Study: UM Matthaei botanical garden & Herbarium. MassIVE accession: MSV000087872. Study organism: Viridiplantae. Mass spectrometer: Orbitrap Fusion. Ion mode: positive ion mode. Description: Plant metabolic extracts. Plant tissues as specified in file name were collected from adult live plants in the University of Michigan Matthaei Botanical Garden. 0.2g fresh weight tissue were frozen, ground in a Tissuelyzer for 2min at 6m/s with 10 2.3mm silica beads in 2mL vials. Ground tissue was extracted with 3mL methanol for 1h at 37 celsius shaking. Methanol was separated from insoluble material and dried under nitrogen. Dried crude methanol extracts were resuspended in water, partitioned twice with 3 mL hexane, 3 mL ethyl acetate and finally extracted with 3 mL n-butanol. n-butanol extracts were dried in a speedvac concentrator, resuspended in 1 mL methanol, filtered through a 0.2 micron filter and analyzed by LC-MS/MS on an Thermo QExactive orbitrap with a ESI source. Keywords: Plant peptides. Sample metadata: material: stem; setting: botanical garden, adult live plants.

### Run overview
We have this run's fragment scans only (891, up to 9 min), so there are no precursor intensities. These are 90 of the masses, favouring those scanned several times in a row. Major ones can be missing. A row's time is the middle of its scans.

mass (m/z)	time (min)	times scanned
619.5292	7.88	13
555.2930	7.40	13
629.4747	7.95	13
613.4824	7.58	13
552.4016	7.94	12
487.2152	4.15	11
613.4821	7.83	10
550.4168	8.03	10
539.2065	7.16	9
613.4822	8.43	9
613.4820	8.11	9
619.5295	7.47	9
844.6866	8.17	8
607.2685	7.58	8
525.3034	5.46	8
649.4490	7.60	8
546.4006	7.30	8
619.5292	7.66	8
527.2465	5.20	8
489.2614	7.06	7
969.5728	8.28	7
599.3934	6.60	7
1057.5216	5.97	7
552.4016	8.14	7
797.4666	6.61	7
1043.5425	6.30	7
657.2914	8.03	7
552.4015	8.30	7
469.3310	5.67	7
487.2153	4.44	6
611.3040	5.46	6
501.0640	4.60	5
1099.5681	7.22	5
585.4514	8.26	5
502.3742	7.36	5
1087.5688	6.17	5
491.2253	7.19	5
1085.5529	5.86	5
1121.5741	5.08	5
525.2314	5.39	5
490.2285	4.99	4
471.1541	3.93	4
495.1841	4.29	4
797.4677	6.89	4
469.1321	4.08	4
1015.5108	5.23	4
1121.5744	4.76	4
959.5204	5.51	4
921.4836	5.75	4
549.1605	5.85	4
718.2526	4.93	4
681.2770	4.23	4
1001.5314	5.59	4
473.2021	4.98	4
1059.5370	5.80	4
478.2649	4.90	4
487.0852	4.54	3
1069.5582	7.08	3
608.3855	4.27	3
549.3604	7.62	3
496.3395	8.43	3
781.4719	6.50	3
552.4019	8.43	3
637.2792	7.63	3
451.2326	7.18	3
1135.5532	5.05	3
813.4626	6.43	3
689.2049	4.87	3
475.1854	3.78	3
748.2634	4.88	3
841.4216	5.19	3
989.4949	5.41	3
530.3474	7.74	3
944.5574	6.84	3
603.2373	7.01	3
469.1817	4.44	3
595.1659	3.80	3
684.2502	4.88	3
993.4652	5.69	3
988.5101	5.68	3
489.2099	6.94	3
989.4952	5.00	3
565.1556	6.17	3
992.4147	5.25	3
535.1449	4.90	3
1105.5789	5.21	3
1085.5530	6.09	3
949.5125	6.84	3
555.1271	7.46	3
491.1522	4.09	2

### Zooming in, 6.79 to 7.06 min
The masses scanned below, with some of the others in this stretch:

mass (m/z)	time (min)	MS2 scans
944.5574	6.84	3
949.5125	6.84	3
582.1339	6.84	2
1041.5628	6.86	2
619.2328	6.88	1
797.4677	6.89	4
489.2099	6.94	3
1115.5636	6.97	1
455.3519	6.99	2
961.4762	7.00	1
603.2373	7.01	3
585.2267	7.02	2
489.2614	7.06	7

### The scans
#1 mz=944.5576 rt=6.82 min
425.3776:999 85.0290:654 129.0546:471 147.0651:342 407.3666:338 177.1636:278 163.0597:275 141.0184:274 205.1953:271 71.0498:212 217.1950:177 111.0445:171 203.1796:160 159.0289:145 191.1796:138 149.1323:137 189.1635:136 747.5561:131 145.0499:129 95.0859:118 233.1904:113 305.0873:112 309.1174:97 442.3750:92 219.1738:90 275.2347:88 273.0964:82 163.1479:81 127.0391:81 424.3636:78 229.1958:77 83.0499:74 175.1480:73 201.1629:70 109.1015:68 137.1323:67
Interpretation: Level 3: C48H78O17 | [M+NH4]+ | CC1OC(OC2C(OC3C(OC4CCC5(C)C(CCC6(C)C5CC=C5C7CC(C)(C)CC(O)C7(C)CCC56C)C4(C)C)OC(C(=O)O)C(O)C3O)OC(CO)C(O)C2O)C(O)C(O)C1O or isomer. Class: Prenol lipids.
Peak formulas, by exact mass: 71.0498 C4H7O+ | 85.0290 C4H5O2+ | 109.1015 C8H13+ | 111.0445 C6H7O2+ | 127.0391 C6H7O3+ | 129.0546 C6H9O3+ | 141.0184 C6H5O4+ | 145.0499 C6H9O4+ | 147.0651 C6H11O4+ | 159.0289 C6H7O5+ | 163.0597 C6H11O5+ | 177.1636 C13H21+ | 191.1796 C14H23+ | 203.1796 C15H23+ | 205.1953 C15H25+ | 217.1950 C16H25+ | 219.1738 C15H23O+ | 229.1958 C17H25+ | 233.1904 C16H25O+ | 273.0964 C12H17O7+ | 305.0873 C12H17O9+ | 309.1174 C12H21O9+ | 407.3666 C30H47+ | 425.3776 C30H49O+

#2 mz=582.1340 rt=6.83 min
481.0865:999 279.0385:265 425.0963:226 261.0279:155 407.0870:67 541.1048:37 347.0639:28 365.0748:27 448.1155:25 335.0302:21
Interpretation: Candidate ion formulas, none certain: C25H25N3NaO12+, score 0.08.

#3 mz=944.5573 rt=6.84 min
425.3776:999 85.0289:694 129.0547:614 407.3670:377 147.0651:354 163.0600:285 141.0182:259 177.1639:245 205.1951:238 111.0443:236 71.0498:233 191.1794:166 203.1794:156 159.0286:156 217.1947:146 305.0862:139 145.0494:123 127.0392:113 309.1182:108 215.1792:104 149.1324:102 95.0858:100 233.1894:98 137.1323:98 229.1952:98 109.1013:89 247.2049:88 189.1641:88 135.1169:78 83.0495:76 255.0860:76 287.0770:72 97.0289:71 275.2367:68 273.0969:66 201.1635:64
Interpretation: C48H78O17, [M+NH4]+, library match (level 2). SMILES CC1OC(OC2C(OC3C(OC4CCC5(C)C(CCC6(C)C5CC=C5C7CC(C)(C)CC(O)C7(C)CCC56C)C4(C)C)OC(C(=O)O)C(O)C3O)OC(CO)C(O)C2O)C(O)C(O)C1O Stereochemistry is not determined. Belongs to Prenol lipids.
Peak formulas, by exact mass: 71.0498 C4H7O+ | 85.0289 C4H5O2+ | 109.1013 C8H13+ | 111.0443 C6H7O2+ | 127.0392 C6H7O3+ | 129.0547 C6H9O3+ | 141.0182 C6H5O4+ | 145.0494 C6H9O4+ | 147.0651 C6H11O4+ | 159.0286 C6H7O5+ | 163.0600 C6H11O5+ | 177.1639 C13H21+ | 191.1794 C14H23+ | 203.1794 C15H23+ | 205.1951 C15H25+ | 215.1792 C16H23+ | 217.1947 C16H25+ | 229.1952 C17H25+ | 233.1894 C16H25O+ | 247.2049 C17H27O+ | 255.0860 C12H15O6+ | 273.0969 C12H17O7+ | 275.2367 C19H31O+ | 287.0770 C12H15O8+ | 305.0862 C12H17O9+ | 309.1182 C12H21O9+ | 407.3670 C30H47+ | 425.3776 C30H49O+

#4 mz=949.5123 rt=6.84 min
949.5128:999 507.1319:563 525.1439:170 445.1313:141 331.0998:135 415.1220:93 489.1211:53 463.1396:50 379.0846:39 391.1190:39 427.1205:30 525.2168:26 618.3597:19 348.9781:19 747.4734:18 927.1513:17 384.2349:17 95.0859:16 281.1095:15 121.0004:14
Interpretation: Appears at about the same time as scan 3, and the two masses fit one molecule, C48H78O17, as [M+NH4]+ there and [M+Na]+ here. [M+Na]+ of C48H78O17; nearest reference CC1OC(OC2C(OC3C(OC4CCC5(C)C(CCC6(C)C5CC=C5C7CC(C)(C)CC(O)C7(C)CCC56C)C4(C)C)OC(C(=O)O)C(O)C3O)OC(CO)C(O)C2O)C(O)C(O)C1O, or a close isomer. Belongs to Prenol lipids.
Peak formulas, by exact mass: 95.0859 C7H11+ | 331.0998 C12H20NaO9+ | 379.0846 C12H20NaO12+ | 391.1190 C23H19O6+ | 427.1205 C17H24NaO11+ | 445.1313 C17H26NaO12+ | 463.1396 C26H23O8+ | 507.1319 C18H28NaO15+ | 949.5128 C48H78NaO17+ (precursor)

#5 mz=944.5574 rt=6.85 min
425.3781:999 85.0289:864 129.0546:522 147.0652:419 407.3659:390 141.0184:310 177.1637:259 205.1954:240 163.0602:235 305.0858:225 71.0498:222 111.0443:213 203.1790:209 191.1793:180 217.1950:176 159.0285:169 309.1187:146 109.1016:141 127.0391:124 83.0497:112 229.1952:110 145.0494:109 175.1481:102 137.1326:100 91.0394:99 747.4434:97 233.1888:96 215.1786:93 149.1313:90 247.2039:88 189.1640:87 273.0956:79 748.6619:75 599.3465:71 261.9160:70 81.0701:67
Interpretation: [M+NH4]+ of C48H78O17; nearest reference CC1OC(OC2C(OC3C(OC4CCC5(C)C(CCC6(C)C5CC=C5C7CC(C)(C)CC(O)C7(C)CCC56C)C4(C)C)OC(C(=O)O)C(O)C3O)OC(CO)C(O)C2O)C(O)C(O)C1O, or a close isomer. Class: Lipids and lipid-like molecules / Prenol lipids.
Peak formulas, by exact mass: 71.0498 C4H7O+ | 85.0289 C4H5O2+ | 109.1016 C8H13+ | 111.0443 C6H7O2+ | 127.0391 C6H7O3+ | 129.0546 C6H9O3+ | 141.0184 C6H5O4+ | 145.0494 C6H9O4+ | 147.0652 C6H11O4+ | 159.0285 C6H7O5+ | 163.0602 C6H11O5+ | 177.1637 C13H21+ | 191.1793 C14H23+ | 203.1790 C15H23+ | 205.1954 C15H25+ | 215.1786 C16H23+ | 217.1950 C16H25+ | 229.1952 C17H25+ | 305.0858 C12H17O9+ | 309.1187 C12H21O9+ | 407.3659 C30H47+ | 425.3781 C30H49O+

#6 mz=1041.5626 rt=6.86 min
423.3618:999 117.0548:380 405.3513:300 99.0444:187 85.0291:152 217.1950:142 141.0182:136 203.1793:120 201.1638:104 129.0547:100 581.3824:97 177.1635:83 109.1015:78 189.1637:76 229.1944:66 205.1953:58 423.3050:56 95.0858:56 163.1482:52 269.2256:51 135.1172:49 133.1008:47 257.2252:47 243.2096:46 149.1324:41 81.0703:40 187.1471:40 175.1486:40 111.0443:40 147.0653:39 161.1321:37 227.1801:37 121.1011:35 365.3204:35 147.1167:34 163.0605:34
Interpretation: C53H85O20+; most likely C53H84O20 as [M+H]+. No structure assigned. (p = 0.75).
Peak formulas, by exact mass: 81.0703 C6H9+ | 85.0291 C4H5O2+ | 95.0858 C7H11+ | 99.0444 C5H7O2+ | 109.1015 C8H13+ | 117.0548 C5H9O3+ | 129.0547 C6H9O3+ | 133.1008 C10H13+ | 135.1172 C10H15+ | 141.0182 C6H5O4+ | 149.1324 C11H17+ | 163.1482 C12H19+ | 177.1635 C13H21+ | 189.1637 C14H21+ | 201.1638 C15H21+ | 203.1793 C15H23+ | 205.1953 C15H25+ | 217.1950 C16H25+ | 229.1944 C17H25+ | 269.2256 C20H29+ | 405.3513 C30H45+ | 423.3050 C32H39+ | 423.3618 C30H47O+ | 581.3824 C36H53O6+

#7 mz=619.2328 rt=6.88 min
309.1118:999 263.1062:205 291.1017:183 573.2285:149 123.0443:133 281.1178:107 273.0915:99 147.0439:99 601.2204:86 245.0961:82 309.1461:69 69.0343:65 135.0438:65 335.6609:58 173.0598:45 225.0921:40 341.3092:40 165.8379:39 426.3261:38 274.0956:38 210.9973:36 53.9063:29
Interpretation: Candidate ion formulas, none certain: C38H35O8+, score 0.72; C30H39N2O10S+, score 0.23. Top candidate: [M+H]+ of C38H34O8. Under C38H35O8+: fragment formulas: 601.2204 C38H33O7+, 573.2285 C37H33O6+, 309.1118 C19H17O4+, 291.1017 C19H15O3+, 281.1178 C18H17O3+, 273.0915 C19H13O2+, 263.1062 C18H15O2+, 245.0961 C18H13O+, 225.0921 C15H13O2+, 173.0598 C11H9O2+, 147.0439 C9H7O2+, 135.0438 C8H7O2+, 123.0443 C7H7O2+, 69.0343 C4H5O+. Neutral losses: CH2O2 to 573.2285.

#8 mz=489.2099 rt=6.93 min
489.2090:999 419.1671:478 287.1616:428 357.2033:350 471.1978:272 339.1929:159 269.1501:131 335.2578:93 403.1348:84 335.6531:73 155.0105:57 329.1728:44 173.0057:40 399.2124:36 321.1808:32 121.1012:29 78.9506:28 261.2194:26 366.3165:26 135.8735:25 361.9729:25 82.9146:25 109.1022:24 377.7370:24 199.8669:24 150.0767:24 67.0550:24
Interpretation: C24H34NaO9+; most likely C24H34O9 as [M+Na]+. No structure assigned. (p = 0.97).
Peak formulas, by exact mass: 67.0550 C5H7+ | 109.1022 C8H13+ | 121.1012 C9H13+ | 173.0057 C4H6NaO6+ | 261.2194 C16H30NaO+ | 269.1501 C16H22NaO2+ | 287.1616 C16H24NaO3+ | 329.1728 C18H26NaO4+ | 339.1929 C20H28NaO3+ | 357.2033 C20H30NaO4+ | 403.1348 C19H24NaO8+ (loss of C5H10O) | 419.1671 C20H28NaO8+ (loss of C4H6O) | 471.1978 C24H32NaO8+ (loss of H2O) | 489.2090 C24H34NaO9+ (precursor)

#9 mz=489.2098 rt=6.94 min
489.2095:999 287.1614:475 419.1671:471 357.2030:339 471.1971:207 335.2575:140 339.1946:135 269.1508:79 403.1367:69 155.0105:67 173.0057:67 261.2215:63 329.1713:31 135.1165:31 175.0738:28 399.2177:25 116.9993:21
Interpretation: C24H34NaO9+; most likely C24H34O9 as [M+Na]+. No structure assigned. (p = 0.98).
Peak formulas, by exact mass: 135.1165 C10H15+ | 173.0057 C4H6NaO6+ | 175.0738 C9H12NaO2+ | 261.2215 C18H29O+ | 269.1508 C16H22NaO2+ | 287.1614 C16H24NaO3+ | 329.1713 C18H26NaO4+ | 357.2030 C20H30NaO4+ | 403.1367 C19H24NaO8+ (loss of C5H10O) | 419.1671 C20H28NaO8+ (loss of C4H6O) | 471.1971 C24H32NaO8+ (loss of H2O) | 489.2095 C24H34NaO9+ (precursor)

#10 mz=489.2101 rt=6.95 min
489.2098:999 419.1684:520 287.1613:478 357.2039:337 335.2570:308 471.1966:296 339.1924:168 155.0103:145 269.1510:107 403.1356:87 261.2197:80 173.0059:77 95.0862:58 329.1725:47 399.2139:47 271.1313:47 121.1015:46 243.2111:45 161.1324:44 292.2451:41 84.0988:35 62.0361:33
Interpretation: C24H34NaO9+; most likely C24H34O9 as [M+Na]+. No structure assigned. (p = 0.97).
Peak formulas, by exact mass: 95.0862 C7H11+ | 121.1015 C9H13+ | 161.1324 C12H17+ | 173.0059 C4H6NaO6+ | 243.2111 C18H27+ | 261.2197 C16H30NaO+ | 269.1510 C16H22NaO2+ | 271.1313 C15H20NaO3+ | 287.1613 C16H24NaO3+ | 329.1725 C18H26NaO4+ | 339.1924 C20H28NaO3+ | 357.2039 C20H30NaO4+ | 399.2139 C22H32NaO5+ (loss of C2H2O4) | 403.1356 C19H24NaO8+ (loss of C5H10O) | 489.2098 C24H34NaO9+ (precursor)

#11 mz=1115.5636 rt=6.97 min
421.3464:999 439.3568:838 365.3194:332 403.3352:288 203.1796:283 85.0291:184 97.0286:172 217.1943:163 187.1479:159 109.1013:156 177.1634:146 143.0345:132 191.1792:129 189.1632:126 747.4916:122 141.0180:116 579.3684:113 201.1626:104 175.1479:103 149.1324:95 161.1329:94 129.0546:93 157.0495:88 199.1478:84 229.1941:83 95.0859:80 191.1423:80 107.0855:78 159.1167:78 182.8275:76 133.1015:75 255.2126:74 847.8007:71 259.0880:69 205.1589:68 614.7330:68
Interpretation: Ion formula probably C55H87O23+. (p = 0.82).
Peak formulas, by exact mass: 85.0291 C4H5O2+ | 95.0859 C7H11+ | 97.0286 C5H5O2+ | 107.0855 C8H11+ | 109.1013 C8H13+ | 129.0546 C6H9O3+ | 133.1015 C10H13+ | 141.0180 C6H5O4+ | 143.0345 C6H7O4+ | 149.1324 C11H17+ | 157.0495 C7H9O4+ | 159.1167 C12H15+ | 161.1329 C12H17+ | 175.1479 C13H19+ | 177.1634 C13H21+ | 187.1479 C14H19+ | 189.1632 C14H21+ | 191.1423 C13H19O+ | 191.1792 C14H23+ | 199.1478 C15H19+ | 203.1796 C15H23+ | 205.1589 C14H21O+ | 217.1943 C16H25+ | 365.3194 C27H41+ | 403.3352 C30H43+ | 421.3464 C30H45O+ | 439.3568 C30H47O2+ | 747.4916 C39H71O13+

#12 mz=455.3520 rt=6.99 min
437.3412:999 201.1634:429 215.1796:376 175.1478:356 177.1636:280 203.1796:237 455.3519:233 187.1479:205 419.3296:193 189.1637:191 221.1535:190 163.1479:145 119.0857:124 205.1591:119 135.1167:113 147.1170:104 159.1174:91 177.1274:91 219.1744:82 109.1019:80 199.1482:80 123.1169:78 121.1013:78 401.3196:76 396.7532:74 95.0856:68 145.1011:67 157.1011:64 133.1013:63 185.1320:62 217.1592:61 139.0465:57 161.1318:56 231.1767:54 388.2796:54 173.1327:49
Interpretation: Ion formula C30H47O3+; adduct and structure open. (p = 1.00).
Peak formulas, by exact mass: 95.0856 C7H11+ | 109.1019 C8H13+ | 119.0857 C9H11+ | 121.1013 C9H13+ | 123.1169 C9H15+ | 133.1013 C10H13+ | 135.1167 C10H15+ | 145.1011 C11H13+ | 147.1170 C11H15+ | 157.1011 C12H13+ | 159.1174 C12H15+ | 161.1318 C12H17+ | 163.1479 C12H19+ | 173.1327 C13H17+ | 175.1478 C13H19+ | 177.1274 C12H17O+ | 177.1636 C13H21+ | 185.1320 C14H17+ | 187.1479 C14H19+ | 189.1637 C14H21+ | 199.1482 C15H19+ | 201.1634 C15H21+ | 203.1796 C15H23+ | 205.1591 C14H21O+ | 215.1796 C16H23+ | 217.1592 C15H21O+ | 219.1744 C15H23O+ | 221.1535 C14H21O2+ | 401.3196 C30H41+ (loss of 3 H2O) | 419.3296 C30H43O+ (loss of 2 H2O) | 437.3412 C30H45O2+ (loss of H2O) | 455.3519 C30H47O3+ (precursor)
Chance of each structure for C30H46O3 [M+H]+: Betulonic acid, C=C(C)C1CCC2(C(=O)O)CCC3(C)C(CCC4C5(C)CCC(=O)C(C)(C)C5CCC43C)C12 0.27 | Melilotigenin B, CC1(C)CC(=O)C2(C)CCC3(C)C(=CCC4C5(C)CCC(=O)C(C)(CO)C5CCC43C)C2C1 0.08 | none of these 0.65

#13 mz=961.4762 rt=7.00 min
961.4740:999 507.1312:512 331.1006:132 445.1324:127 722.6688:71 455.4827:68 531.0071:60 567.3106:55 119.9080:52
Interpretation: Ion formula probably C48H74NaO18+. (p = 0.83).
Peak formulas, by exact mass: 331.1006 C12H20NaO9+ | 455.4827 C30H63O2+ | 961.4740 C48H74NaO18+ (precursor)

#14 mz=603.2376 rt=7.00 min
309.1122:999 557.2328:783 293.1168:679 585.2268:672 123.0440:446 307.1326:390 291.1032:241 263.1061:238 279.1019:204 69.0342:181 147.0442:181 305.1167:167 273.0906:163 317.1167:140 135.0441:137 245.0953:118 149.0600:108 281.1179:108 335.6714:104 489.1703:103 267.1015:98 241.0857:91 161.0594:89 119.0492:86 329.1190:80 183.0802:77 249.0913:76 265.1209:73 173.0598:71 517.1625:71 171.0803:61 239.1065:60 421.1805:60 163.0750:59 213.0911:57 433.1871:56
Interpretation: Ion formula C38H35O7+; adduct and structure open. (p = 0.92).
Peak formulas, by exact mass: 69.0342 C4H5O+ | 119.0492 C8H7O+ | 123.0440 C7H7O2+ | 135.0441 C8H7O2+ | 147.0442 C9H7O2+ | 149.0600 C9H9O2+ | 161.0594 C10H9O2+ | 163.0750 C10H11O2+ | 171.0803 C12H11O+ | 173.0598 C11H9O2+ | 183.0802 C13H11O+ | 213.0911 C14H13O2+ | 239.1065 C16H15O2+ | 241.0857 C15H13O3+ | 245.0953 C18H13O+ | 249.0913 C17H13O2+ | 263.1061 C18H15O2+ | 267.1015 C17H15O3+ | 273.0906 C19H13O2+ | 279.1019 C18H15O3+ | 281.1179 C18H17O3+ | 291.1032 C19H15O3+ | 293.1168 C19H17O3+ | 305.1167 C20H17O3+ | 307.1326 C20H19O3+ | 309.1122 C19H17O4+ | 317.1167 C21H17O3+ | 329.1190 C22H17O3+ | 421.1805 C29H25O3+ | 489.1703 C32H25O5+ | 517.1625 C33H25O6+ (loss of C5H10O) | 557.2328 C37H33O5+ (loss of CH2O2) | 585.2268 C38H33O6+ (loss of H2O)

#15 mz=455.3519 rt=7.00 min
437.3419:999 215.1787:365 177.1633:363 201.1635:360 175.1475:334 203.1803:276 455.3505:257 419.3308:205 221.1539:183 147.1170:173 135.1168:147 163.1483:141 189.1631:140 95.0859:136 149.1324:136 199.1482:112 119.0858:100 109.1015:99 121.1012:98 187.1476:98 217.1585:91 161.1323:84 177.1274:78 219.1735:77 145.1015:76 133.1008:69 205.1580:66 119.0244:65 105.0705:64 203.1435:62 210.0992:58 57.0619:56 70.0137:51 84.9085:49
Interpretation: Ion formula C30H47O3+; adduct and structure open. (p = 1.00).
Peak formulas, by exact mass: 95.0859 C7H11+ | 105.0705 C8H9+ | 109.1015 C8H13+ | 119.0858 C9H11+ | 121.1012 C9H13+ | 133.1008 C10H13+ | 135.1168 C10H15+ | 145.1015 C11H13+ | 147.1170 C11H15+ | 149.1324 C11H17+ | 161.1323 C12H17+ | 163.1483 C12H19+ | 175.1475 C13H19+ | 177.1274 C12H17O+ | 177.1633 C13H21+ | 187.1476 C14H19+ | 189.1631 C14H21+ | 199.1482 C15H19+ | 201.1635 C15H21+ | 203.1435 C14H19O+ | 203.1803 C15H23+ | 205.1580 C14H21O+ | 215.1787 C16H23+ | 217.1585 C15H21O+ | 219.1735 C15H23O+ | 221.1539 C14H21O2+ | 419.3308 C30H43O+ (loss of 2 H2O) | 437.3419 C30H45O2+ (loss of H2O) | 455.3505 C30H47O3+ (precursor)

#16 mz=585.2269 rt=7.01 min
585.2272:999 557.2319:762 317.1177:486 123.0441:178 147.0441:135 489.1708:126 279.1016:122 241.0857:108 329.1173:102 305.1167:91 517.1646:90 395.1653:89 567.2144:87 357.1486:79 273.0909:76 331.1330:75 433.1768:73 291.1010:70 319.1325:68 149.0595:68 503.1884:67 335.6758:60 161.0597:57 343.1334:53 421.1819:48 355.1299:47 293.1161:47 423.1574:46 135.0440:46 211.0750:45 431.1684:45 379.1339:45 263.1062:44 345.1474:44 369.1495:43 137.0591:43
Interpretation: Ion formula probably C38H33O6+. Another ion of the same compound would help confirm this. (p = 0.90).
Peak formulas, by exact mass: 123.0441 C7H7O2+ | 135.0440 C8H7O2+ | 137.0591 C8H9O2+ | 147.0441 C9H7O2+ | 149.0595 C9H9O2+ | 161.0597 C10H9O2+ | 211.0750 C14H11O2+ | 241.0857 C15H13O3+ | 263.1062 C18H15O2+ | 273.0909 C19H13O2+ | 279.1016 C18H15O3+ | 291.1010 C19H15O3+ | 293.1161 C19H17O3+ | 305.1167 C20H17O3+ | 317.1177 C21H17O3+ | 319.1325 C21H19O3+ | 329.1173 C22H17O3+ | 331.1330 C22H19O3+ | 343.1334 C23H19O3+ | 345.1474 C23H21O3+ | 357.1486 C24H21O3+ | 369.1495 C25H21O3+ | 379.1339 C26H19O3+ | 395.1653 C27H23O3+ | 421.1819 C29H25O3+ | 423.1574 C28H23O4+ | 489.1708 C32H25O5+ (loss of C6H8O) | 503.1884 C33H27O5+ (loss of C5H6O) | 517.1646 C33H25O6+ (loss of C5H8) | 557.2319 C37H33O5+ (loss of CO) | 567.2144 C38H31O5+ (loss of H2O) | 585.2272 C38H33O6+ (precursor)

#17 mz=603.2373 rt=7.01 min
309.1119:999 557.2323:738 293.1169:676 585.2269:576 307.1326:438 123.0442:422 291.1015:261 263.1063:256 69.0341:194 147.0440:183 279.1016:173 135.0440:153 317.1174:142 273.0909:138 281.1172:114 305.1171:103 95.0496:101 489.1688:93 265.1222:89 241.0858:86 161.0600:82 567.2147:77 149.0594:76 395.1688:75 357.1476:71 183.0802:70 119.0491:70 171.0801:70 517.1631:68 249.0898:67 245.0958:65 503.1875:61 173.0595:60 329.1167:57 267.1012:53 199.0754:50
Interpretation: Ion formula C38H35O7+; adduct and structure open. (p = 0.92).
Peak formulas, by exact mass: 69.0341 C4H5O+ | 95.0496 C6H7O+ | 119.0491 C8H7O+ | 123.0442 C7H7O2+ | 135.0440 C8H7O2+ | 147.0440 C9H7O2+ | 149.0594 C9H9O2+ | 161.0600 C10H9O2+ | 171.0801 C12H11O+ | 173.0595 C11H9O2+ | 183.0802 C13H11O+ | 199.0754 C13H11O2+ | 241.0858 C15H13O3+ | 245.0958 C18H13O+ | 263.1063 C18H15O2+ | 265.1222 C18H17O2+ | 267.1012 C17H15O3+ | 273.0909 C19H13O2+ | 279.1016 C18H15O3+ | 281.1172 C18H17O3+ | 291.1015 C19H15O3+ | 293.1169 C19H17O3+ | 305.1171 C20H17O3+ | 307.1326 C20H19O3+ | 309.1119 C19H17O4+ | 317.1174 C21H17O3+ | 329.1167 C22H17O3+ | 357.1476 C24H21O3+ | 489.1688 C32H25O5+ | 503.1875 C33H27O5+ | 517.1631 C33H25O6+ (loss of C5H10O) | 557.2323 C37H33O5+ (loss of CH2O2) | 567.2147 C38H31O5+ (loss of 2 H2O) | 585.2269 C38H33O6+ (loss of H2O)

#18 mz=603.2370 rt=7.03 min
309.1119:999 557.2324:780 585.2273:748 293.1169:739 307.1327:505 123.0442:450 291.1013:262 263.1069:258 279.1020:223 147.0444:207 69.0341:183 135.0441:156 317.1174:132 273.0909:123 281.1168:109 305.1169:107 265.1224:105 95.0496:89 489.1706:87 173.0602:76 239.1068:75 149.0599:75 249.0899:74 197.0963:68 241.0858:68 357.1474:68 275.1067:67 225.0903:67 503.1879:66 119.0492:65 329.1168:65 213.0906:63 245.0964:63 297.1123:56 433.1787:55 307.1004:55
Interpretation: Ion formula C38H35O7+; adduct and structure open. (p = 0.92).
Peak formulas, by exact mass: 69.0341 C4H5O+ | 95.0496 C6H7O+ | 119.0492 C8H7O+ | 123.0442 C7H7O2+ | 135.0441 C8H7O2+ | 147.0444 C9H7O2+ | 149.0599 C9H9O2+ | 173.0602 C11H9O2+ | 197.0963 C14H13O+ | 213.0906 C14H13O2+ | 225.0903 C15H13O2+ | 239.1068 C16H15O2+ | 241.0858 C15H13O3+ | 245.0964 C18H13O+ | 249.0899 C17H13O2+ | 263.1069 C18H15O2+ | 265.1224 C18H17O2+ | 273.0909 C19H13O2+ | 275.1067 C19H15O2+ | 279.1020 C18H15O3+ | 281.1168 C18H17O3+ | 291.1013 C19H15O3+ | 293.1169 C19H17O3+ | 297.1123 C18H17O4+ | 305.1169 C20H17O3+ | 307.1327 C20H19O3+ | 309.1119 C19H17O4+ | 317.1174 C21H17O3+ | 329.1168 C22H17O3+ | 357.1474 C24H21O3+ | 433.1787 C30H25O3+ | 489.1706 C32H25O5+ | 503.1879 C33H27O5+ | 557.2324 C37H33O5+ (loss of CH2O2) | 585.2273 C38H33O6+ (loss of H2O)

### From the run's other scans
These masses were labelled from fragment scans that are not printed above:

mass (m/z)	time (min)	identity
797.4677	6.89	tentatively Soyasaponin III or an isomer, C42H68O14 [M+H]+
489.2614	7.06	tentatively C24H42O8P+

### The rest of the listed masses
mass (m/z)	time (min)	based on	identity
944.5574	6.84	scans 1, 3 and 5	putatively CC1OC(OC2C(OC3C(OC4CCC5(C)C(CCC6(C)C5CC=C5C7CC(C)(C)CC(O)C7(C)CCC56C)C4(C)C)OC(C(=O)O)C(O)C3O)OC(CO)C(O)C2O)C(O)C(O)C1O or an isomer, C48H78O17 [M+NH4]+
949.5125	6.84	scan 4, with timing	probably [M+Na]+ of the molecule that gives 944.5574 (C48H78O17)
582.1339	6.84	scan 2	unassigned
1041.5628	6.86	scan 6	probably C53H84O20 [M+H]+
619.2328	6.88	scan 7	unassigned
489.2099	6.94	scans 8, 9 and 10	probably C24H34O9 [M+Na]+
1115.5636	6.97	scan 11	tentatively C55H87O23+
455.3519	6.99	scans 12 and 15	C30H47O3+
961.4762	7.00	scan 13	tentatively C48H74NaO18+
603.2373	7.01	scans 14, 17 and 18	C38H35O7+
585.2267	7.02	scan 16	tentatively C38H33O6+

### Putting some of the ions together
- At 6.84 min, 2 masses probably come from one molecule, putatively CC1OC(OC2C(OC3C(OC4CCC5(C)C(CCC6(C)C5CC=C5C7CC(C)(C)CC(O)C7(C)CCC56C)C4(C)C)OC(C(=O)O)C(O)C3O)OC(CO)C(O)C2O)C(O)C(O)C1O or an isomer (C48H78O17): 944.5574 [M+NH4]+ and 949.5125 [M+Na]+.